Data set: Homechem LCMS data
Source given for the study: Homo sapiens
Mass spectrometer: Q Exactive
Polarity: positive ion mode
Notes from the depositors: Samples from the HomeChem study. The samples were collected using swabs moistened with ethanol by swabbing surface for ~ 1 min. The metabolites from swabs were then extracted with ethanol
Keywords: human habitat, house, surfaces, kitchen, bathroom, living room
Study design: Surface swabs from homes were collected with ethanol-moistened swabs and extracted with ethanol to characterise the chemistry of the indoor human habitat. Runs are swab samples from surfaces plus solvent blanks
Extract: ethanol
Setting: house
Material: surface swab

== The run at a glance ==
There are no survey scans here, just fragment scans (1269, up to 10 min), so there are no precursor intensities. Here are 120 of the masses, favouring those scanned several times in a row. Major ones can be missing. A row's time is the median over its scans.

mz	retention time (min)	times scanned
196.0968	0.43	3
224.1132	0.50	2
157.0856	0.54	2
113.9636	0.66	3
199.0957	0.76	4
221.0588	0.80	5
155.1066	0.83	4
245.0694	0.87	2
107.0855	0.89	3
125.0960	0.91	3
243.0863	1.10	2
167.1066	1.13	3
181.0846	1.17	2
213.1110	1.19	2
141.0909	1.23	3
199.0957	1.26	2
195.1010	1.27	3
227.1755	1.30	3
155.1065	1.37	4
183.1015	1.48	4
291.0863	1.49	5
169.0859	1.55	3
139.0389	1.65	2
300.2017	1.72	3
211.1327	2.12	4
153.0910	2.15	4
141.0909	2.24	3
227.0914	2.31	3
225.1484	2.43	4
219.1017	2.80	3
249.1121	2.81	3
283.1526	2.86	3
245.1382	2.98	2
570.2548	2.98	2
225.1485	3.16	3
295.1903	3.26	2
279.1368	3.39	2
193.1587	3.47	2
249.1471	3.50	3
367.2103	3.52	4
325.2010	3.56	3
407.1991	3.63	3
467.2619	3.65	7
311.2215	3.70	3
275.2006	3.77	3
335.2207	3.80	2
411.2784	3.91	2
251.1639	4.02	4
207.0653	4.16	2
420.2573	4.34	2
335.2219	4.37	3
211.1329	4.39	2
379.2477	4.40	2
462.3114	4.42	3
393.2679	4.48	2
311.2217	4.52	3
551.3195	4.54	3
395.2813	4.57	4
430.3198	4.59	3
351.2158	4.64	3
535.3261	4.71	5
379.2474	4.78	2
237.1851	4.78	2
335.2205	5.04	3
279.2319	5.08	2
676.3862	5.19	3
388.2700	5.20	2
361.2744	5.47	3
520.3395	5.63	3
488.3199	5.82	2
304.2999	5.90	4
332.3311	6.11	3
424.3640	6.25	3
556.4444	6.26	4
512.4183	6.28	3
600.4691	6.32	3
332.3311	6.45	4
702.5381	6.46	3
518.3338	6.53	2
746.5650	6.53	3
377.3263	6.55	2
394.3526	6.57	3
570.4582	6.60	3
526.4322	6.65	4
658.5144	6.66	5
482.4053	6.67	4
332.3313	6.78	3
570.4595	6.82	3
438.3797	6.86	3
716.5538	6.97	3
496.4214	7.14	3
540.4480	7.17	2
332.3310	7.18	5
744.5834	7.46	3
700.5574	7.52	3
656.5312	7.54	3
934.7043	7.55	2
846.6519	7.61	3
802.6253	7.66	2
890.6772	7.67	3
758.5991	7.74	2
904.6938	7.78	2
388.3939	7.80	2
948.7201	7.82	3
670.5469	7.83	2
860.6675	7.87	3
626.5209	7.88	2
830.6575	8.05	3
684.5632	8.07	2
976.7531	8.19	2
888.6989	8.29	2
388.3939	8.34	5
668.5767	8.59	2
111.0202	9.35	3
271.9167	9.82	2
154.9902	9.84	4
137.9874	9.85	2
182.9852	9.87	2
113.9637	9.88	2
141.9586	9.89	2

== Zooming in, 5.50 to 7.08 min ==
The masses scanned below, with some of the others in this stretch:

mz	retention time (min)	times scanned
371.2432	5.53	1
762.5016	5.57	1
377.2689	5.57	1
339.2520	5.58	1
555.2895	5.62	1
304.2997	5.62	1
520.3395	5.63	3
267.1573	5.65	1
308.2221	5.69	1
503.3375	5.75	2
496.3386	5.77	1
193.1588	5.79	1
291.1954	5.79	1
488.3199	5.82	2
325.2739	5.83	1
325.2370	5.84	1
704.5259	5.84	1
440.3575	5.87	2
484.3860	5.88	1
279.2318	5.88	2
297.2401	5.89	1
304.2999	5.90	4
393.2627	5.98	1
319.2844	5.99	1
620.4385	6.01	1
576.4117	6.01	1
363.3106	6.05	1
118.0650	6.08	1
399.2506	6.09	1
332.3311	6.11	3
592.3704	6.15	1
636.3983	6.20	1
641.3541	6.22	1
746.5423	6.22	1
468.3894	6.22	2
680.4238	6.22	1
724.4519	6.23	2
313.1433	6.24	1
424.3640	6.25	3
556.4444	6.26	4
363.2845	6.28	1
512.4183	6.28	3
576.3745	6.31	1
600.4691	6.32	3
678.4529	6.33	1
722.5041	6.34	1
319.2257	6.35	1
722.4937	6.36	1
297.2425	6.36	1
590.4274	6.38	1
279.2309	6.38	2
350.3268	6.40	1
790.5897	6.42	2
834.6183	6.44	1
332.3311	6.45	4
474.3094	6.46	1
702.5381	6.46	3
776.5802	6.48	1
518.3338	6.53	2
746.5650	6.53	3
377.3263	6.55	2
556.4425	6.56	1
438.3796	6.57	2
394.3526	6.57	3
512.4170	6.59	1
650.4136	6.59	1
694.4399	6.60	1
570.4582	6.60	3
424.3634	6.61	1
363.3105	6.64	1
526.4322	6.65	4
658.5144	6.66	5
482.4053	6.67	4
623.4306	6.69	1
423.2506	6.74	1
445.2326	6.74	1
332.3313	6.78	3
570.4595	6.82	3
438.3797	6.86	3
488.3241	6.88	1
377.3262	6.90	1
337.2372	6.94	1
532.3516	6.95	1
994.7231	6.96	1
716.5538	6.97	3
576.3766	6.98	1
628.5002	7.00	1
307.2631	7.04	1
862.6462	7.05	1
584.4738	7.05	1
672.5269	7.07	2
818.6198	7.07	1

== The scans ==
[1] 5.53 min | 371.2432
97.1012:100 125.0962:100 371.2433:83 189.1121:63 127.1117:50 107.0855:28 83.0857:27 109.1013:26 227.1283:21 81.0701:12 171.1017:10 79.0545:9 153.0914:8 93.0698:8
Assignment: Ion C20H35O6+, likely [M+H]+ of C20H34O6; structure open. Estimated probability 0.81.
Peak formulas, by exact mass:
79.0545 C6H7+
81.0701 C6H9+
83.0857 C6H11+
93.0698 C7H9+
97.1012 C7H13+
107.0855 C8H11+
109.1013 C8H13+
125.0962 C8H13O+
127.1117 C8H15O+
153.0914 C9H13O2+
171.1017 C9H15O3+
189.1121 C9H17O4+ (loss of C11H18O2)
227.1283 C12H19O4+ (loss of C8H16O2)
371.2433 precursor

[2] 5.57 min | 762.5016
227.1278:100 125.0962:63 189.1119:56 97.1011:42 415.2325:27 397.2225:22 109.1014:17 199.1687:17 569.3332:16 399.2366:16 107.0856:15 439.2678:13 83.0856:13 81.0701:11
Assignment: Ion C39H72NO13+, likely [M+NH4]+ of C39H68O13; structure open. Estimated probability 0.74.
Peak formulas, by exact mass:
81.0701 C6H9+
83.0856 C6H11+
97.1011 C7H13+
107.0856 C8H11+
109.1014 C8H13+
125.0962 C8H13O+
189.1119 C9H17O4+
199.1687 C12H23O2+
227.1278 C12H19O4+
397.2225 C21H33O7+
399.2366 C21H35O7+
415.2325 C21H35O8+
439.2678 C24H39O7+

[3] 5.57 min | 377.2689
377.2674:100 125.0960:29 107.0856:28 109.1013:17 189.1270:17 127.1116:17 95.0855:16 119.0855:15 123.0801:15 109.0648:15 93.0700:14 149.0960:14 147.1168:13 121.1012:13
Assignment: Tentative composition C23H37O4+. This scan alone may not settle the call. Estimated probability 0.80.
Peak formulas, by exact mass:
93.0700 C7H9+
95.0855 C7H11+
107.0856 C8H11+
109.0648 C7H9O+
109.1013 C8H13+
119.0855 C9H11+
121.1012 C9H13+
123.0801 C8H11O+
125.0960 C8H13O+
127.1116 C8H15O+
147.1168 C11H15+
149.0960 C10H13O+
189.1270 C13H17O+ (loss of C10H20O3)
377.2674 precursor

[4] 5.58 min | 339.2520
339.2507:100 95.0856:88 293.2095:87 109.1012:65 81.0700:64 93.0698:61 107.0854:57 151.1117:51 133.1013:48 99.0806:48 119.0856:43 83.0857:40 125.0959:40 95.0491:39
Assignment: A weak lead: FA 18:3;O2 ethyl ester, C20H34O4, [M+H]+. Estimated probability 0.51.
Peak formulas, by exact mass:
81.0700 C6H9+
83.0857 C6H11+
93.0698 C7H9+
95.0491 C6H7O+
95.0856 C7H11+
99.0806 C6H11O+
107.0854 C8H11+
109.1012 C8H13+
119.0856 C9H11+
125.0959 C8H13O+
133.1013 C10H13+
151.1117 C10H15O+ (loss of C10H20O3)
339.2507 precursor

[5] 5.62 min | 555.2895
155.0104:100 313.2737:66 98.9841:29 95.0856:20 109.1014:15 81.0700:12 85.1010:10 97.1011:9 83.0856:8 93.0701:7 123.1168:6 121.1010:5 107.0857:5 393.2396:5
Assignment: Likely the lipid LPI 16:0 (C25H49O12P, [M+H-H2O]+). Estimated probability 0.81.
Peak formulas, by exact mass:
81.0700 C6H9+
83.0856 C6H11+
85.1010 C6H13+
93.0701 C7H9+
95.0856 C7H11+
97.1011 C7H13+
98.9841 H4O4P+
107.0857 C8H11+
109.1014 C8H13+
121.1010 C9H13+
123.1168 C9H15+
155.0104 C3H8O5P+
313.2737 C19H37O3+
393.2396 C19H38O6P+ (loss of C6H10O5)

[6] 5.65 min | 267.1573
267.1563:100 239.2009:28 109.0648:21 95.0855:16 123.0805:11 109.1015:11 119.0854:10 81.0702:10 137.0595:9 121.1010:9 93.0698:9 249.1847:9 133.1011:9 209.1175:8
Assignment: Ion C13H24NaO4+, likely [M+Na]+ of C13H24O4; structure open. This ion alone may not settle the call. Estimated probability 0.75.
Peak formulas, by exact mass:
81.0702 C6H9+ (loss of C7H15NaO4)
93.0698 C7H9+
95.0855 C7H11+ (loss of C6H13NaO4)
109.0648 C7H9O+
109.1015 C8H13+ (loss of C5H11NaO4)
119.0854 C9H11+
121.1010 C9H13+
123.0805 C8H11O+
133.1011 C10H13+
137.0595 C8H9O2+
267.1563 precursor

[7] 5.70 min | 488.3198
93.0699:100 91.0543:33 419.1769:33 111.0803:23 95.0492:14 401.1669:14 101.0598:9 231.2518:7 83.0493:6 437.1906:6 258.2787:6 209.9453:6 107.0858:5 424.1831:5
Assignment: By mass alone: 111.0803 C7H11O+, 107.0858 C8H11+, 101.0598 C5H9O2+, 95.0492 C6H7O+, 93.0699 C7H9+, 91.0543 C7H7+, 83.0493 C5H7O+. Commonly read as 91.0543 (benzyl or tropylium), though other structures fit.

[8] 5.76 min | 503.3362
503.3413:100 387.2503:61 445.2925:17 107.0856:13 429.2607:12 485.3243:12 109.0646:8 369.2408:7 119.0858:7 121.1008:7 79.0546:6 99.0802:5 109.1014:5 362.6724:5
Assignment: Mass differences fit H2O to 485.3243. By mass alone: 121.1008 C9H13+, 119.0858 C9H11+, 109.1014 C8H13+, 109.0646 C7H9O+, 107.0856 C8H11+, 99.0802 C6H11O+, 79.0546 C6H7+.

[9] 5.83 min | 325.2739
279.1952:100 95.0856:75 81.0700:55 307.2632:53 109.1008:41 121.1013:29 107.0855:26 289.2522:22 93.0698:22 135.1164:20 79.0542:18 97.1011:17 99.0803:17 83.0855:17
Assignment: The ion is C20H37O3+. Estimated probability 1.00.
Peak formulas, by exact mass:
79.0542 C6H7+
81.0700 C6H9+
83.0855 C6H11+
93.0698 C7H9+
95.0856 C7H11+
97.1011 C7H13+
99.0803 C6H11O+
107.0855 C8H11+
109.1008 C8H13+
121.1013 C9H13+
135.1164 C10H15+ (loss of C10H22O3)
289.2522 C20H33O+ (loss of 2 H2O)
307.2632 C20H35O2+ (loss of H2O)

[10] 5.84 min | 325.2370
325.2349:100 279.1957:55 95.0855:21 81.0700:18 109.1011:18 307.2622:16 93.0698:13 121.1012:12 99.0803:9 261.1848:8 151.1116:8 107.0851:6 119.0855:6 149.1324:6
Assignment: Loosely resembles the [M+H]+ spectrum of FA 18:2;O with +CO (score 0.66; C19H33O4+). Ranked ion formulas (unconfirmed): C19H33O4+, score 0.75. Assuming C19H33O4+: fragments: 279.1957 C17H27O3+, 261.1848 C17H25O2+, 151.1116 C10H15O+, 149.1324 C11H17+, 121.1012 C9H13+, 119.0855 C9H11+, 109.1011 C8H13+, 107.0851 C8H11+, 99.0803 C6H11O+, 95.0855 C7H11+, 93.0698 C7H9+, 81.0700 C6H9+. Mass differences fit C2H6O to 279.1957.

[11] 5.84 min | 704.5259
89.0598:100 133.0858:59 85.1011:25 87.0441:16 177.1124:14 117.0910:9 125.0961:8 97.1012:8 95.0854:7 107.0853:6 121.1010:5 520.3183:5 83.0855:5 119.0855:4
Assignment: By mass alone: 133.0858 C6H13O3+, 125.0961 C8H13O+, 121.1010 C9H13+, 117.0910 C6H13O2+, 107.0853 C8H11+, 97.1012 C7H13+, 95.0854 C7H11+, 89.0598 C4H9O2+, 87.0441 C4H7O2+, 85.1011 C6H13+. Commonly read as 133.0858 (polyethylene glycol unit), 89.0598 (polyethylene glycol unit), though other structures fit.

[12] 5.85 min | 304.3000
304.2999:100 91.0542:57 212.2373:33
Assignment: Benzododecinium, CCCCCCCCCCCC[N+](C)(C)Cc1ccccc1 or a close isomer (C21H38N, [M]+). Estimated probability 0.97.
Peak formulas, by exact mass:
91.0542 C7H7+
212.2373 C14H30N+ (loss of C7H8)
304.2999 precursor

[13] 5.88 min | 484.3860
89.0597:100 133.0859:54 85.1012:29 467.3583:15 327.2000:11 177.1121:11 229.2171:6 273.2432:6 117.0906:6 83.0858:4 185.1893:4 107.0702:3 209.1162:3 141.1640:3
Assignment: Tentatively CCCCCCCCCCOCCOCCOCCOCCOCCOCCOCCO or a related isomer (C24H50O8, [M+NH4]+). Estimated probability 0.65. Class: Organooxygen compounds.
Peak formulas, by exact mass:
83.0858 C6H11+
85.1012 C6H13+
89.0597 C4H9O2+
117.0906 C6H13O2+
133.0859 C6H13O3+
177.1121 C8H17O4+
229.2171 C14H29O2+
327.2000 C14H31O8+ (loss of C10H23N)
467.3583 C24H51O8+ (loss of NH3)

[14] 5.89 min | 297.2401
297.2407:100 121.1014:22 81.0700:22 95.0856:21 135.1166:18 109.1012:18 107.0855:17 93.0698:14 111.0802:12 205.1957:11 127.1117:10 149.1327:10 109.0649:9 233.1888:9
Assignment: Tentative composition C16H34NaO3+. This ion alone may not settle the call. Estimated probability 0.53.
Peak formulas, by exact mass:
81.0700 C6H9+
93.0698 C7H9+
95.0856 C7H11+
107.0855 C8H11+
109.1012 C8H13+
111.0802 C7H11O+
121.1014 C9H13+
127.1117 C8H15O+
135.1166 C10H15+
149.1327 C11H17+
205.1957 C15H25+
297.2407 precursor

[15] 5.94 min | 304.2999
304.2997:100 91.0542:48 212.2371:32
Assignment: Benzododecinium, CCCCCCCCCCCC[N+](C)(C)Cc1ccccc1 or a close isomer (C21H38N, [M]+). Estimated probability 0.97. Class: Benzene and substituted derivatives.
Peak formulas, by exact mass:
91.0542 C7H7+
212.2371 C14H30N+ (loss of C7H8)
304.2997 precursor

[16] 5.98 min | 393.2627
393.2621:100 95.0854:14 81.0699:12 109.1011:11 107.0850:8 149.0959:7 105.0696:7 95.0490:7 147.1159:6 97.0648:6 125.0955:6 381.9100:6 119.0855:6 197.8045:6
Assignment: Tentative composition C23H37O5+. Estimated probability 0.70.
Peak formulas, by exact mass:
81.0699 C6H9+
95.0490 C6H7O+
95.0854 C7H11+
97.0648 C6H9O+
105.0696 C8H9+
107.0850 C8H11+
109.1011 C8H13+
119.0855 C9H11+
125.0955 C8H13O+
147.1159 C11H15+
149.0959 C10H13O+
393.2621 precursor
Chance of each structure for C23H36O5 [M+H]+:
0.05 6alpha-malonyloxymanoyl oxide, C=CC1(C)CCC2C(C)(CC(OC(=O)CC(=O)O)C3C(C)(C)CCCC32C)O1
0.04 C=C1CCC2C(C)(COC)C(OC)CCC2(C)C1CC=C1C(=O)OCC1OC
0.04 C=CC1(C)CC(=O)C2C(C)(CC(OC(=O)COC)C3C(C)(C)CCCC32C)O1
0.87 not listed

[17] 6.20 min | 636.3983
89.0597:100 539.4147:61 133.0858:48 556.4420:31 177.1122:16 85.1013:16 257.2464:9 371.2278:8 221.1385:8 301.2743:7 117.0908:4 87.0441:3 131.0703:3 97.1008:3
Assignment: Likely CCCCCCCCCCCCOCCOCCOCCOCCOCCOCCOCCOCCOS(=O)(=O)O or a close isomer (C28H58O12S, [M+NH4]+). Estimated probability 0.72.
Peak formulas, by exact mass:
85.1013 C6H13+
89.0597 C4H9O2+
117.0908 C6H13O2+
133.0858 C6H13O3+
177.1122 C8H17O4+
221.1385 C10H21O5+
257.2464 C16H33O2+
301.2743 C18H37O3+
371.2278 C16H35O9+
539.4147 C28H59O9+ (loss of H3NO3S)

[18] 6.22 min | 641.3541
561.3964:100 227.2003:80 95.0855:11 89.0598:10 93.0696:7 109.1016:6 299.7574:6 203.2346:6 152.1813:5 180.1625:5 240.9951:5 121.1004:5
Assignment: Comes out with scan 17, and together they fit one molecule, C28H58O12S, as [M+NH4]+ there and [M+Na]+ here. Tentatively CCCCCCCCCCCCOCCOCCOCCOCCOCCOCCOCCOCCOS(=O)(=O)O or a related isomer (C28H58O12S, [M+Na]+). This ion alone may not settle the call. Estimated probability 0.67.
Peak formulas, by exact mass:
89.0598 C4H9O2+
93.0696 C7H9+
95.0855 C7H11+
109.1016 C8H13+
121.1004 C9H13+
227.2003 C14H27O2+
561.3964 C28H58NaO9+ (loss of SO3)

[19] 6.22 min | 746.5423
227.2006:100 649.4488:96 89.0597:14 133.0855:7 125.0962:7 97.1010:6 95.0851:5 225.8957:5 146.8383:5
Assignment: By mass alone: 125.0962 C8H13O+, 97.1010 C7H13+, 89.0597 C4H9O2+.

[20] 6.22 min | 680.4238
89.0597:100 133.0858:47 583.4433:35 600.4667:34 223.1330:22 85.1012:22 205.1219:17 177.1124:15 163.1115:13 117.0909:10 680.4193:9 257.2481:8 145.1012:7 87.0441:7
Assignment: Tentative composition C30H66NO13S+. Estimated probability 0.58.
Peak formulas, by exact mass:
85.1012 C6H13+
87.0441 C4H7O2+
89.0597 C4H9O2+
117.0909 C6H13O2+
133.0858 C6H13O3+
145.1012 C11H13+
163.1115 C11H15O+
177.1124 C8H17O4+
205.1219 C13H17O2+
223.1330 C13H19O3+
257.2481 C16H33O2+
583.4433 C30H63O10+ (loss of H3NO3S)
680.4193 precursor
Chance of each structure for C30H62O13S [M+NH4]+:
0.44 CCCCCCCCCCCCOCCOCCOCCOCCOCCOCCOCCOCCOCCOS(=O)(=O)O
0.56 not listed

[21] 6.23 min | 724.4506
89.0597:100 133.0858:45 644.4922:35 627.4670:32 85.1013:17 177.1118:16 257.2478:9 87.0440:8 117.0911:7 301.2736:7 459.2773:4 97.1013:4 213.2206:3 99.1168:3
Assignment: Tentatively CCCCCCCCCCCCOCCOCCOCCOCCOCCOCCOCCOCCOCCOCCOS(=O)(=O)O or a related isomer (C32H66O14S, [M+NH4]+). Estimated probability 0.66.
Peak formulas, by exact mass:
85.1013 C6H13+
87.0440 C4H7O2+
89.0597 C4H9O2+
117.0911 C6H13O2+
133.0858 C6H13O3+
177.1118 C8H17O4+
257.2478 C16H33O2+
301.2736 C18H37O3+
627.4670 C32H67O11+ (loss of H3NO3S)

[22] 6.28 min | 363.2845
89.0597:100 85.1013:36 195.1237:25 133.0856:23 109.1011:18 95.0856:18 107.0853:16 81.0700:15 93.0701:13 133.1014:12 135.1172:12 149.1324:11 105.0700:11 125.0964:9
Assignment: Ranked ion formulas (unconfirmed): C18H39N2O5+, score 0.28. By mass alone: 149.1324 C11H17+, 135.1172 C10H15+, 133.1014 C10H13+, 133.0856 C6H13O3+, 125.0964 C8H13O+, 109.1011 C8H13+, 107.0853 C8H11+, 105.0700 C8H9+, 95.0856 C7H11+, 93.0701 C7H9+, 89.0597 C4H9O2+, 85.1013 C6H13+, 81.0700 C6H9+. Commonly read as 133.0856 (polyethylene glycol unit), 89.0597 (polyethylene glycol unit), though other structures fit.

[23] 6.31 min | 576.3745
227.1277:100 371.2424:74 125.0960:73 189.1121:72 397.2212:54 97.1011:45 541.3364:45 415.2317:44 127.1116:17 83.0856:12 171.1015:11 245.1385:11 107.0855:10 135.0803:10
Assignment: Tentative composition C29H54NO10+.
Peak formulas, by exact mass:
83.0856 C6H11+
97.1011 C7H13+
107.0855 C8H11+
125.0960 C8H13O+
127.1116 C8H15O+
135.0803 C9H11O+
171.1015 C9H15O3+
189.1121 C9H17O4+
227.1277 C12H19O4+
245.1385 C12H21O5+
371.2424 C20H35O6+
415.2317 C21H35O8+ (loss of C8H19NO2)
541.3364 C29H49O9+ (loss of H2O + NH3)

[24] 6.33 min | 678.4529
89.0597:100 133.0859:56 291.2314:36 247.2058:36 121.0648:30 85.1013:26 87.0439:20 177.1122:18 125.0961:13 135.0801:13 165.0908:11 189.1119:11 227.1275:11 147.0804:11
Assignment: Ranked ion formulas (unconfirmed): C35H69NO7PS+, score 0.12. By mass alone: 135.0801 C9H11O+, 133.0859 C6H13O3+, 125.0961 C8H13O+, 121.0648 C8H9O+, 89.0597 C4H9O2+, 87.0439 C4H7O2+, 85.1013 C6H13+. Commonly read as 133.0859 (polyethylene glycol unit), 89.0597 (polyethylene glycol unit), though other structures fit.

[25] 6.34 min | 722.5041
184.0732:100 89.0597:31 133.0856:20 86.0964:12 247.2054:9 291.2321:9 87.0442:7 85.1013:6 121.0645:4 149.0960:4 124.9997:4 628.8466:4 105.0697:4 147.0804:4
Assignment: By mass alone: 133.0856 C6H13O3+, 89.0597 C4H9O2+, 87.0442 C4H7O2+, 86.0964 C5H12N+, 85.1013 C6H13+. Commonly read as 133.0856 (polyethylene glycol unit), 89.0597 (polyethylene glycol unit), though other structures fit.

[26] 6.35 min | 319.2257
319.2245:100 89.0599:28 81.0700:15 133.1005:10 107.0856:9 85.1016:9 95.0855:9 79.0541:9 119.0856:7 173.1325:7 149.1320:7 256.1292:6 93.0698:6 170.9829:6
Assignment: Ranked ion formulas (unconfirmed): C20H31O3+, score 0.49. By mass alone: 173.1325 C13H17+, 149.1320 C11H17+, 133.1005 C10H13+, 119.0856 C9H11+, 107.0856 C8H11+, 95.0855 C7H11+, 93.0698 C7H9+, 89.0599 C4H9O2+, 85.1016 C6H13+, 81.0700 C6H9+, 79.0541 C6H7+. Commonly read as 89.0599 (polyethylene glycol unit), though other structures fit.

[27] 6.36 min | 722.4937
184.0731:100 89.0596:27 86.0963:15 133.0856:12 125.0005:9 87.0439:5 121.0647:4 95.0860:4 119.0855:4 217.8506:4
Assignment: Tentative composition C37H73NO10P+. Estimated probability 0.58.
Peak formulas, by exact mass:
86.0963 C5H12N+
87.0439 C4H7O2+
95.0860 C7H11+
121.0647 C8H9O+
125.0005 C2H6O4P+
184.0731 C5H15NO4P+

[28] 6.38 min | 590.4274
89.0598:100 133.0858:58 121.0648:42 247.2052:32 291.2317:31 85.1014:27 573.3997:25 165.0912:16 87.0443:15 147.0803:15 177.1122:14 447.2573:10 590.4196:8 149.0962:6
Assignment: Tentatively CCCCCCCCCc1ccc(OCCOCCOCCOCCOCCOCCOCCOCCO)cc1 or a related isomer (C31H56O9, [M+NH4]+). Estimated probability 0.52. Class: Phenol ethers.
Peak formulas, by exact mass:
85.1014 C6H13+
87.0443 C4H7O2+
121.0648 C8H9O+
147.0803 C10H11O+
149.0962 C10H13O+
165.0912 C10H13O2+
247.2052 C17H27O+
291.2317 C19H31O2+
447.2573 C22H39O9+ (loss of C9H21N)
573.3997 C31H57O9+ (loss of NH3)
590.4196 precursor
Chance of each structure for C31H56O9 [M+NH4]+:
0.30 CCCCCCCCCc1ccc(OCCOCCOCCOCCOCCOCCOCCOCCO)cc1
0.20 CCCCCCC(C)(C)c1ccc(OCCOCCOCCOCCOCCOCCOCCOCCO)cc1
0.50 not listed

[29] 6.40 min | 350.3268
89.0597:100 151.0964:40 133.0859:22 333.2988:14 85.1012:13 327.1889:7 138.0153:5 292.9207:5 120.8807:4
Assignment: Tentatively 2-[2-(2-tridecoxyethoxy)ethoxy]ethanol, CCCCCCCCCCCCCOCCOCCOCCO or a related isomer (C19H40O4, [M+NH4]+). Estimated probability 0.55.
Peak formulas, by exact mass:
85.1012 C6H13+
151.0964 C6H15O4+ (loss of C13H29N)
333.2988 C19H41O4+ (loss of NH3)

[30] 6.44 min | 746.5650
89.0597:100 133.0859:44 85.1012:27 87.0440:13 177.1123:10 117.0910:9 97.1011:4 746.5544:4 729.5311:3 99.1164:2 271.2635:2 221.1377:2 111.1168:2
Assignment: Tentatively CCCCCCCCCCCCCOCCOCCOCCOCCOCCOCCOCCOCCOCCOCCOCCOCCO or a related isomer (C37H76O13, [M+NH4]+). Estimated probability 0.50.
Peak formulas, by exact mass:
85.1012 C6H13+
87.0440 C4H7O2+
89.0597 C4H9O2+
117.0910 C6H13O2+
133.0859 C6H13O3+
177.1123 C8H17O4+
746.5544 precursor
Chance of each structure for C37H76O13 [M+NH4]+:
0.37 CCCCCCCCCCCCCOCCOCCOCCOCCOCCOCCOCCOCCOCCOCCOCCOCCO
0.04 CC(C)CCCCCCCCCCOCCOCCOCCOCCOCCOCCOCCOCCOCCOCCOCCOCCO
0.59 not listed

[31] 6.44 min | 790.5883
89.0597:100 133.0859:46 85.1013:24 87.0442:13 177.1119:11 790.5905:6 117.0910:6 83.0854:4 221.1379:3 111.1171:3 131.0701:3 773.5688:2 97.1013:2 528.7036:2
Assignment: Ion C39H84NO14+, likely [M+NH4]+ of C39H80O14; structure open. Estimated probability 0.84.
Peak formulas, by exact mass:
85.1013 C6H13+
87.0442 C4H7O2+
89.0597 C4H9O2+
117.0910 C6H13O2+
133.0859 C6H13O3+
177.1119 C8H17O4+
790.5905 precursor
Chance of each structure for C39H80O14 [M+NH4]+:
0.45 CCCCCCCCCCCCCOCCOCCOCCOCCOCCOCCOCCOCCOCCOCCOCCOCCOCCO
0.05 CC(C)CCCCCCCCCCOCCOCCOCCOCCOCCOCCOCCOCCOCCOCCOCCOCCOCCO
0.50 not listed

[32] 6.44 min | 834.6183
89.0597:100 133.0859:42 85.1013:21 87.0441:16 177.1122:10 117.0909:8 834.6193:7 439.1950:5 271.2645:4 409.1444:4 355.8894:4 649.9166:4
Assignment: Ion C41H88NO15+, likely [M+NH4]+ of C41H84O15; structure open. This scan alone may not settle the call. Estimated probability 0.73.
Peak formulas, by exact mass:
85.1013 C6H13+
87.0441 C4H7O2+
89.0597 C4H9O2+
117.0909 C6H13O2+
133.0859 C6H13O3+
177.1122 C8H17O4+
834.6193 precursor
Chance of each structure for C41H84O15 [M+NH4]+:
0.27 CCCCCCCCCCCCCOCCOCCOCCOCCOCCOCCOCCOCCOCCOCCOCCOCCOCCOCCO
0.04 CC(C)CCCCCCCCCCOCCOCCOCCOCCOCCOCCOCCOCCOCCOCCOCCOCCOCCOCCO
0.69 not listed

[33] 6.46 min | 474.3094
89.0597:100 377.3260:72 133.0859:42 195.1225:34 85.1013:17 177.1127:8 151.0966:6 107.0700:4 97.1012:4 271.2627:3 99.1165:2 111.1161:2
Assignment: Tentatively CCCCCCCCCCCCCOCCOCCOCCOCCOS(=O)(=O)O or a related isomer (C21H44O8S, [M+NH4]+). Estimated probability 0.63.
Peak formulas, by exact mass:
85.1013 C6H13+
89.0597 C4H9O2+
107.0700 C4H11O3+
133.0859 C6H13O3+
151.0966 C6H15O4+
177.1127 C8H17O4+
195.1225 C8H19O5+
377.3260 C21H45O5+ (loss of H3NO3S)

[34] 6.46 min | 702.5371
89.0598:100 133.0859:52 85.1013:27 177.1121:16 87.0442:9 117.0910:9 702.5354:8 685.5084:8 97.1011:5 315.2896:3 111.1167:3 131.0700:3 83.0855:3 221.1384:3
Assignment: Ion C35H76NO12+, likely [M+NH4]+ of C35H72O12; structure open. Estimated probability 0.80.
Peak formulas, by exact mass:
85.1013 C6H13+
87.0442 C4H7O2+
89.0598 C4H9O2+
97.1011 C7H13+
117.0910 C6H13O2+
133.0859 C6H13O3+
177.1121 C8H17O4+
685.5084 C35H73O12+ (loss of NH3)
702.5354 precursor
Chance of each structure for C35H72O12 [M+NH4]+:
0.47 CCCCCCCCCCCCCOCCOCCOCCOCCOCCOCCOCCOCCOCCOCCOCCO
0.04 CC(C)CCCCCCCCCCOCCOCCOCCOCCOCCOCCOCCOCCOCCOCCOCCO
0.49 not listed

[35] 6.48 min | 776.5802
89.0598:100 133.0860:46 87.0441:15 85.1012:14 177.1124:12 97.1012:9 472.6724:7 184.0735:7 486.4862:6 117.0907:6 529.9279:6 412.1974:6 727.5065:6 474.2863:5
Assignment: By mass alone: 133.0860 C6H13O3+, 117.0907 C6H13O2+, 97.1012 C7H13+, 89.0598 C4H9O2+, 87.0441 C4H7O2+, 85.1012 C6H13+. Commonly read as 133.0860 (polyethylene glycol unit), 89.0598 (polyethylene glycol unit), though other structures fit.

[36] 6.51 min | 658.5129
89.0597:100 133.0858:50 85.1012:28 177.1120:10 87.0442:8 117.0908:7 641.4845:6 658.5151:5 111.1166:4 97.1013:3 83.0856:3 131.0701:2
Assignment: Tentatively C13-Alcohol-10-ethoxylate, CCCCCCCCCCCCCOCCOCCOCCOCCOCCOCCOCCOCCOCCOCCO or a related isomer (C33H68O11, [M+NH4]+). Estimated probability 0.52.
Peak formulas, by exact mass:
85.1012 C6H13+
87.0442 C4H7O2+
89.0597 C4H9O2+
117.0908 C6H13O2+
133.0858 C6H13O3+
177.1120 C8H17O4+
641.4845 C33H69O11+ (loss of NH3)
658.5151 precursor
Chance of each structure for C33H68O11 [M+NH4]+:
0.41 C13-Alcohol-10-ethoxylate, CCCCCCCCCCCCCOCCOCCOCCOCCOCCOCCOCCOCCOCCOCCO
0.05 CC(C)CCCCCCCCCCOCCOCCOCCOCCOCCOCCOCCOCCOCCOCCO
0.54 not listed

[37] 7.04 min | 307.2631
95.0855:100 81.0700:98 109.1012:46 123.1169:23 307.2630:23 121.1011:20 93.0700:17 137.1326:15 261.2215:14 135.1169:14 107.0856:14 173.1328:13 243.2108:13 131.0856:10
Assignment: Ion C20H35O2+, likely [M+H]+ of C20H34O2; structure open. Estimated probability 0.97. Class: Fatty Acyls.
Peak formulas, by exact mass:
81.0700 C6H9+
93.0700 C7H9+
95.0855 C7H11+
107.0856 C8H11+
109.1012 C8H13+ (loss of C12H22O2)
121.1011 C9H13+ (loss of C11H22O2)
123.1169 C9H15+ (loss of C11H20O2)
131.0856 C10H11+
135.1169 C10H15+ (loss of C10H20O2)
137.1326 C10H17+ (loss of C10H18O2)
243.2108 C18H27+
261.2215 C18H29O+ (loss of C2H6O)
307.2630 precursor

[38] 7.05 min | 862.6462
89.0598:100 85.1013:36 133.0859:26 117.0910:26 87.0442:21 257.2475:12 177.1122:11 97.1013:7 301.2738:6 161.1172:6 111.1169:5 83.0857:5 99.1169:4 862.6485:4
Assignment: Ion C43H92NO15+, likely [M+NH4]+ of C43H88O15; structure open. Estimated probability 0.87. Class: Organooxygen compounds. This scan alone may not settle the call.
Peak formulas, by exact mass:
83.0857 C6H11+
85.1013 C6H13+
87.0442 C4H7O2+
89.0598 C4H9O2+
97.1013 C7H13+
99.1169 C7H15+
111.1169 C8H15+
117.0910 C6H13O2+
133.0859 C6H13O3+
161.1172 C8H17O3+
177.1122 C8H17O4+
257.2475 C16H33O2+
301.2738 C18H37O3+
862.6485 precursor
Chance of each structure for C43H88O15 [M+NH4]+:
0.26 CCCCCCCCCCCCCCCOCCOCCOCCOCCOCCOCCOCCOCCOCCOCCOCCOCCOCCOCCO
0.74 not listed

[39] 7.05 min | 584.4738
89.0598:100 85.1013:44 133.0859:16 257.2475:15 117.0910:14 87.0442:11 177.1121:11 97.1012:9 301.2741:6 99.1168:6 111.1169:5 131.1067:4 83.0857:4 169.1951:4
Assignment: Tentatively CCCCCCCCOCCOCCOCCOCCOCCOCCOCCOCCOCCCCCC or a related isomer (C30H62O9, [M+NH4]+). Estimated probability 0.52.
Peak formulas, by exact mass:
83.0857 C6H11+
85.1013 C6H13+
87.0442 C4H7O2+
89.0598 C4H9O2+
97.1012 C7H13+
99.1168 C7H15+
111.1169 C8H15+
117.0910 C6H13O2+
131.1067 C7H15O2+
133.0859 C6H13O3+
177.1121 C8H17O4+
257.2475 C16H33O2+
301.2741 C18H37O3+

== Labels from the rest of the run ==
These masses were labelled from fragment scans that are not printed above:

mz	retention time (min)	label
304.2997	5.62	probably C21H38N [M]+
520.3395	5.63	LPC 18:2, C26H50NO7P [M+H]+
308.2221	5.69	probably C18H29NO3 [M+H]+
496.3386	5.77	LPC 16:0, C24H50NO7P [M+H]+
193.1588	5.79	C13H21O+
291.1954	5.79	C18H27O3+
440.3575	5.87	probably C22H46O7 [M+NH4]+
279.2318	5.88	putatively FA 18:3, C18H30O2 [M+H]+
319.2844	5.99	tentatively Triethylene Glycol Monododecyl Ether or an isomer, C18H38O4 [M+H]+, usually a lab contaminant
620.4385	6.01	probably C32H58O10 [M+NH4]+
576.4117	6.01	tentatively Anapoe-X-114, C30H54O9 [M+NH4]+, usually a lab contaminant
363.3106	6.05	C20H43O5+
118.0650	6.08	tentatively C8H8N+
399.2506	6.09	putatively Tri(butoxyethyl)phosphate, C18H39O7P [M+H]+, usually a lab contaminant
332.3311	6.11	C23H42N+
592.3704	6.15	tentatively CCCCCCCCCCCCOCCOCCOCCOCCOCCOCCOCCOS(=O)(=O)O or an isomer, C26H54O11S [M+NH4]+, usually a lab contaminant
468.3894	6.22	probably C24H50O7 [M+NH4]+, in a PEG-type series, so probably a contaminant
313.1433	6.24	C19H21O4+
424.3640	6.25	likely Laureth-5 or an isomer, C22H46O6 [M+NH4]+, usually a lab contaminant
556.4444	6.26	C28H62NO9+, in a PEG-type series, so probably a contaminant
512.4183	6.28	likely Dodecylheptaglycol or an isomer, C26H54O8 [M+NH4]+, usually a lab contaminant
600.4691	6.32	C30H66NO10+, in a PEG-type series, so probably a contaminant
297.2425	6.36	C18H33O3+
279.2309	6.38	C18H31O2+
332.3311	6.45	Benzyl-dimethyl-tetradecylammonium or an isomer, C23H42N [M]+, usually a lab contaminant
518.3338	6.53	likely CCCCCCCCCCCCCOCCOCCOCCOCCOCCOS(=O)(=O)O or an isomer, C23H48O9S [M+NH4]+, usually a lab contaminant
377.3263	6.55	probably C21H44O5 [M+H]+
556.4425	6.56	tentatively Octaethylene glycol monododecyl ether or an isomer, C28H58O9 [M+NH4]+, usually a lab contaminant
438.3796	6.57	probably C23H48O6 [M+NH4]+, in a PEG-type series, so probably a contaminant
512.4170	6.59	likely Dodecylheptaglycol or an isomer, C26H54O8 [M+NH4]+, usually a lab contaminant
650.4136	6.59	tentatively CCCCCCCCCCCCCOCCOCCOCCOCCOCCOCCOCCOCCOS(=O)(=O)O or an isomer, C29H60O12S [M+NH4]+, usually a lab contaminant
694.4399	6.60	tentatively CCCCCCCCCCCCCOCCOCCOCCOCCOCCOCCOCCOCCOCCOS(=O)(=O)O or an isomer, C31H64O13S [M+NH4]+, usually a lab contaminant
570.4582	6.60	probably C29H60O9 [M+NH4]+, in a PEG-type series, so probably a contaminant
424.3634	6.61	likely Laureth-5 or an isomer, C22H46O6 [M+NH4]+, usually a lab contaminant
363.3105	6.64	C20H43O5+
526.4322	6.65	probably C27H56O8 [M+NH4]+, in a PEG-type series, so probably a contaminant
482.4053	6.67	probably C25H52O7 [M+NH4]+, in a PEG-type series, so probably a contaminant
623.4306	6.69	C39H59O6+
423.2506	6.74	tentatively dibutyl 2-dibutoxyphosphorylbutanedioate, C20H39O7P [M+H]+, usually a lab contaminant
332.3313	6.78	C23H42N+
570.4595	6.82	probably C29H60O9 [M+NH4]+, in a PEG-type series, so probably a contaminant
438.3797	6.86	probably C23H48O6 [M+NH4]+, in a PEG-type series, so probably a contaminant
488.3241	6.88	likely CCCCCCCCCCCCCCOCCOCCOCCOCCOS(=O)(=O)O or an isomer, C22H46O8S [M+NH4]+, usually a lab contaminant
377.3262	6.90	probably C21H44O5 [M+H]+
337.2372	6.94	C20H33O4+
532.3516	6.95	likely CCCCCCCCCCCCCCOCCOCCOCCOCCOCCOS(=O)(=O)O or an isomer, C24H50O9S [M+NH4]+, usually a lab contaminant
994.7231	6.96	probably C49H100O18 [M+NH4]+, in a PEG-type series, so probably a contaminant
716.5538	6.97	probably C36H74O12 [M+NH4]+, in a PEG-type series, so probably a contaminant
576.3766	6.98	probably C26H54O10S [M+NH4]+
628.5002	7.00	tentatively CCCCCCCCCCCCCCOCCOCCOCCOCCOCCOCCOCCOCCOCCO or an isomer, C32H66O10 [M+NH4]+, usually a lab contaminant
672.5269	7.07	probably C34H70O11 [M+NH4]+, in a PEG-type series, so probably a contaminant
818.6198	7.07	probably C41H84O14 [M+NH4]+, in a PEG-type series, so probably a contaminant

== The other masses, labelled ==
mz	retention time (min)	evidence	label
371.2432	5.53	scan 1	probably C20H34O6 [M+H]+
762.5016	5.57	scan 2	probably C39H68O13 [M+NH4]+
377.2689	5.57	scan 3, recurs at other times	tentatively C23H37O4+ (perhaps background, or a peak's tail)
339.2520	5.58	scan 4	tentatively FA 18:3;O2 ethyl ester, C20H34O4 [M+H]+
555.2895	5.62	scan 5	likely LPI 16:0, C25H49O12P [M+H-H2O]+
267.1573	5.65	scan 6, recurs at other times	probably C13H24O4 [M+Na]+ (perhaps background, or a peak's tail)
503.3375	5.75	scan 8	unknown
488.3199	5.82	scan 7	unknown
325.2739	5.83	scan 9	C20H37O3+
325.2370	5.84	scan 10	unknown
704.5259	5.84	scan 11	unknown
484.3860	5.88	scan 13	tentatively CCCCCCCCCCOCCOCCOCCOCCOCCOCCOCCO or an isomer, C24H50O8 [M+NH4]+, usually a lab contaminant
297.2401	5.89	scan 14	tentatively C16H34NaO3+
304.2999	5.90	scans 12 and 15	Benzododecinium or an isomer, C21H38N [M]+, usually a lab contaminant
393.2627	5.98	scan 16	tentatively C23H37O5+
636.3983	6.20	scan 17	likely CCCCCCCCCCCCOCCOCCOCCOCCOCCOCCOCCOCCOS(=O)(=O)O or an isomer, C28H58O12S [M+NH4]+, usually a lab contaminant
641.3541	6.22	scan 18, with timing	probably [M+Na]+ of the molecule that gives 636.3983 (C28H58O12S), usually a lab contaminant
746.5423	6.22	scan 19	unknown
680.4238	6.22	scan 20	tentatively C30H66NO13S+, in a PEG-type series, so probably a contaminant
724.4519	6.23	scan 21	tentatively CCCCCCCCCCCCOCCOCCOCCOCCOCCOCCOCCOCCOCCOCCOS(=O)(=O)O or an isomer, C32H66O14S [M+NH4]+, usually a lab contaminant
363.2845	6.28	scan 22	unknown
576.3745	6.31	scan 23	tentatively C29H54NO10+
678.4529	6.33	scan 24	unknown
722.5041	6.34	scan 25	unknown
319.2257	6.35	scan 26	unknown
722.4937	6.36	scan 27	tentatively C37H73NO10P+
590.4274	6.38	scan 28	tentatively CCCCCCCCCc1ccc(OCCOCCOCCOCCOCCOCCOCCOCCO)cc1 or an isomer, C31H56O9 [M+NH4]+, usually a lab contaminant
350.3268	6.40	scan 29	tentatively 2-[2-(2-tridecoxyethoxy)ethoxy]ethanol or an isomer, C19H40O4 [M+NH4]+, usually a lab contaminant
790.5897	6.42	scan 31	probably C39H80O14 [M+NH4]+
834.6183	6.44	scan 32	probably C41H84O15 [M+NH4]+
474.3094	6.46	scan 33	tentatively CCCCCCCCCCCCCOCCOCCOCCOCCOS(=O)(=O)O or an isomer, C21H44O8S [M+NH4]+, usually a lab contaminant
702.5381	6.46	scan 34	probably C35H72O12 [M+NH4]+
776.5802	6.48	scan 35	unknown
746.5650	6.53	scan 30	tentatively CCCCCCCCCCCCCOCCOCCOCCOCCOCCOCCOCCOCCOCCOCCOCCOCCO or an isomer, C37H76O13 [M+NH4]+, usually a lab contaminant
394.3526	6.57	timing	probably [M+NH4]+ of the molecule that gives 377.3263 (C21H44O5)
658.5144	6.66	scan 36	tentatively C13-Alcohol-10-ethoxylate or an isomer, C33H68O11 [M+NH4]+, usually a lab contaminant
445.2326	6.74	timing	probably [M+Na]+ of the molecule that gives 423.2506 (tentatively dibutyl 2-dibutoxyphosphorylbutanedioate), usually a lab contaminant
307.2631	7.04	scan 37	probably C20H34O2 [M+H]+
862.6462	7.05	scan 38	probably C43H88O15 [M+NH4]+, in a PEG-type series, so probably a contaminant
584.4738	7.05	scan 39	tentatively CCCCCCCCOCCOCCOCCOCCOCCOCCOCCOCCOCCCCCC or an isomer, C30H62O9 [M+NH4]+, usually a lab contaminant

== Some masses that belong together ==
- At 6.20 min, 2 masses probably come from one molecule, likely CCCCCCCCCCCCOCCOCCOCCOCCOCCOCCOCCOCCOS(=O)(=O)O or an isomer (C28H58O12S), usually a lab contaminant: 636.3983 [M+NH4]+ and 641.3541 [M+Na]+.
- At 6.55 min, 2 masses probably come from one molecule, C21H44O5: 377.3263 [M+H]+ and 394.3526 [M+NH4]+.
- At 6.74 min, 2 masses probably come from one molecule, tentatively dibutyl 2-dibutoxyphosphorylbutanedioate (C20H39O7P), usually a lab contaminant: 423.2506 [M+H]+ and 445.2326 [M+Na]+.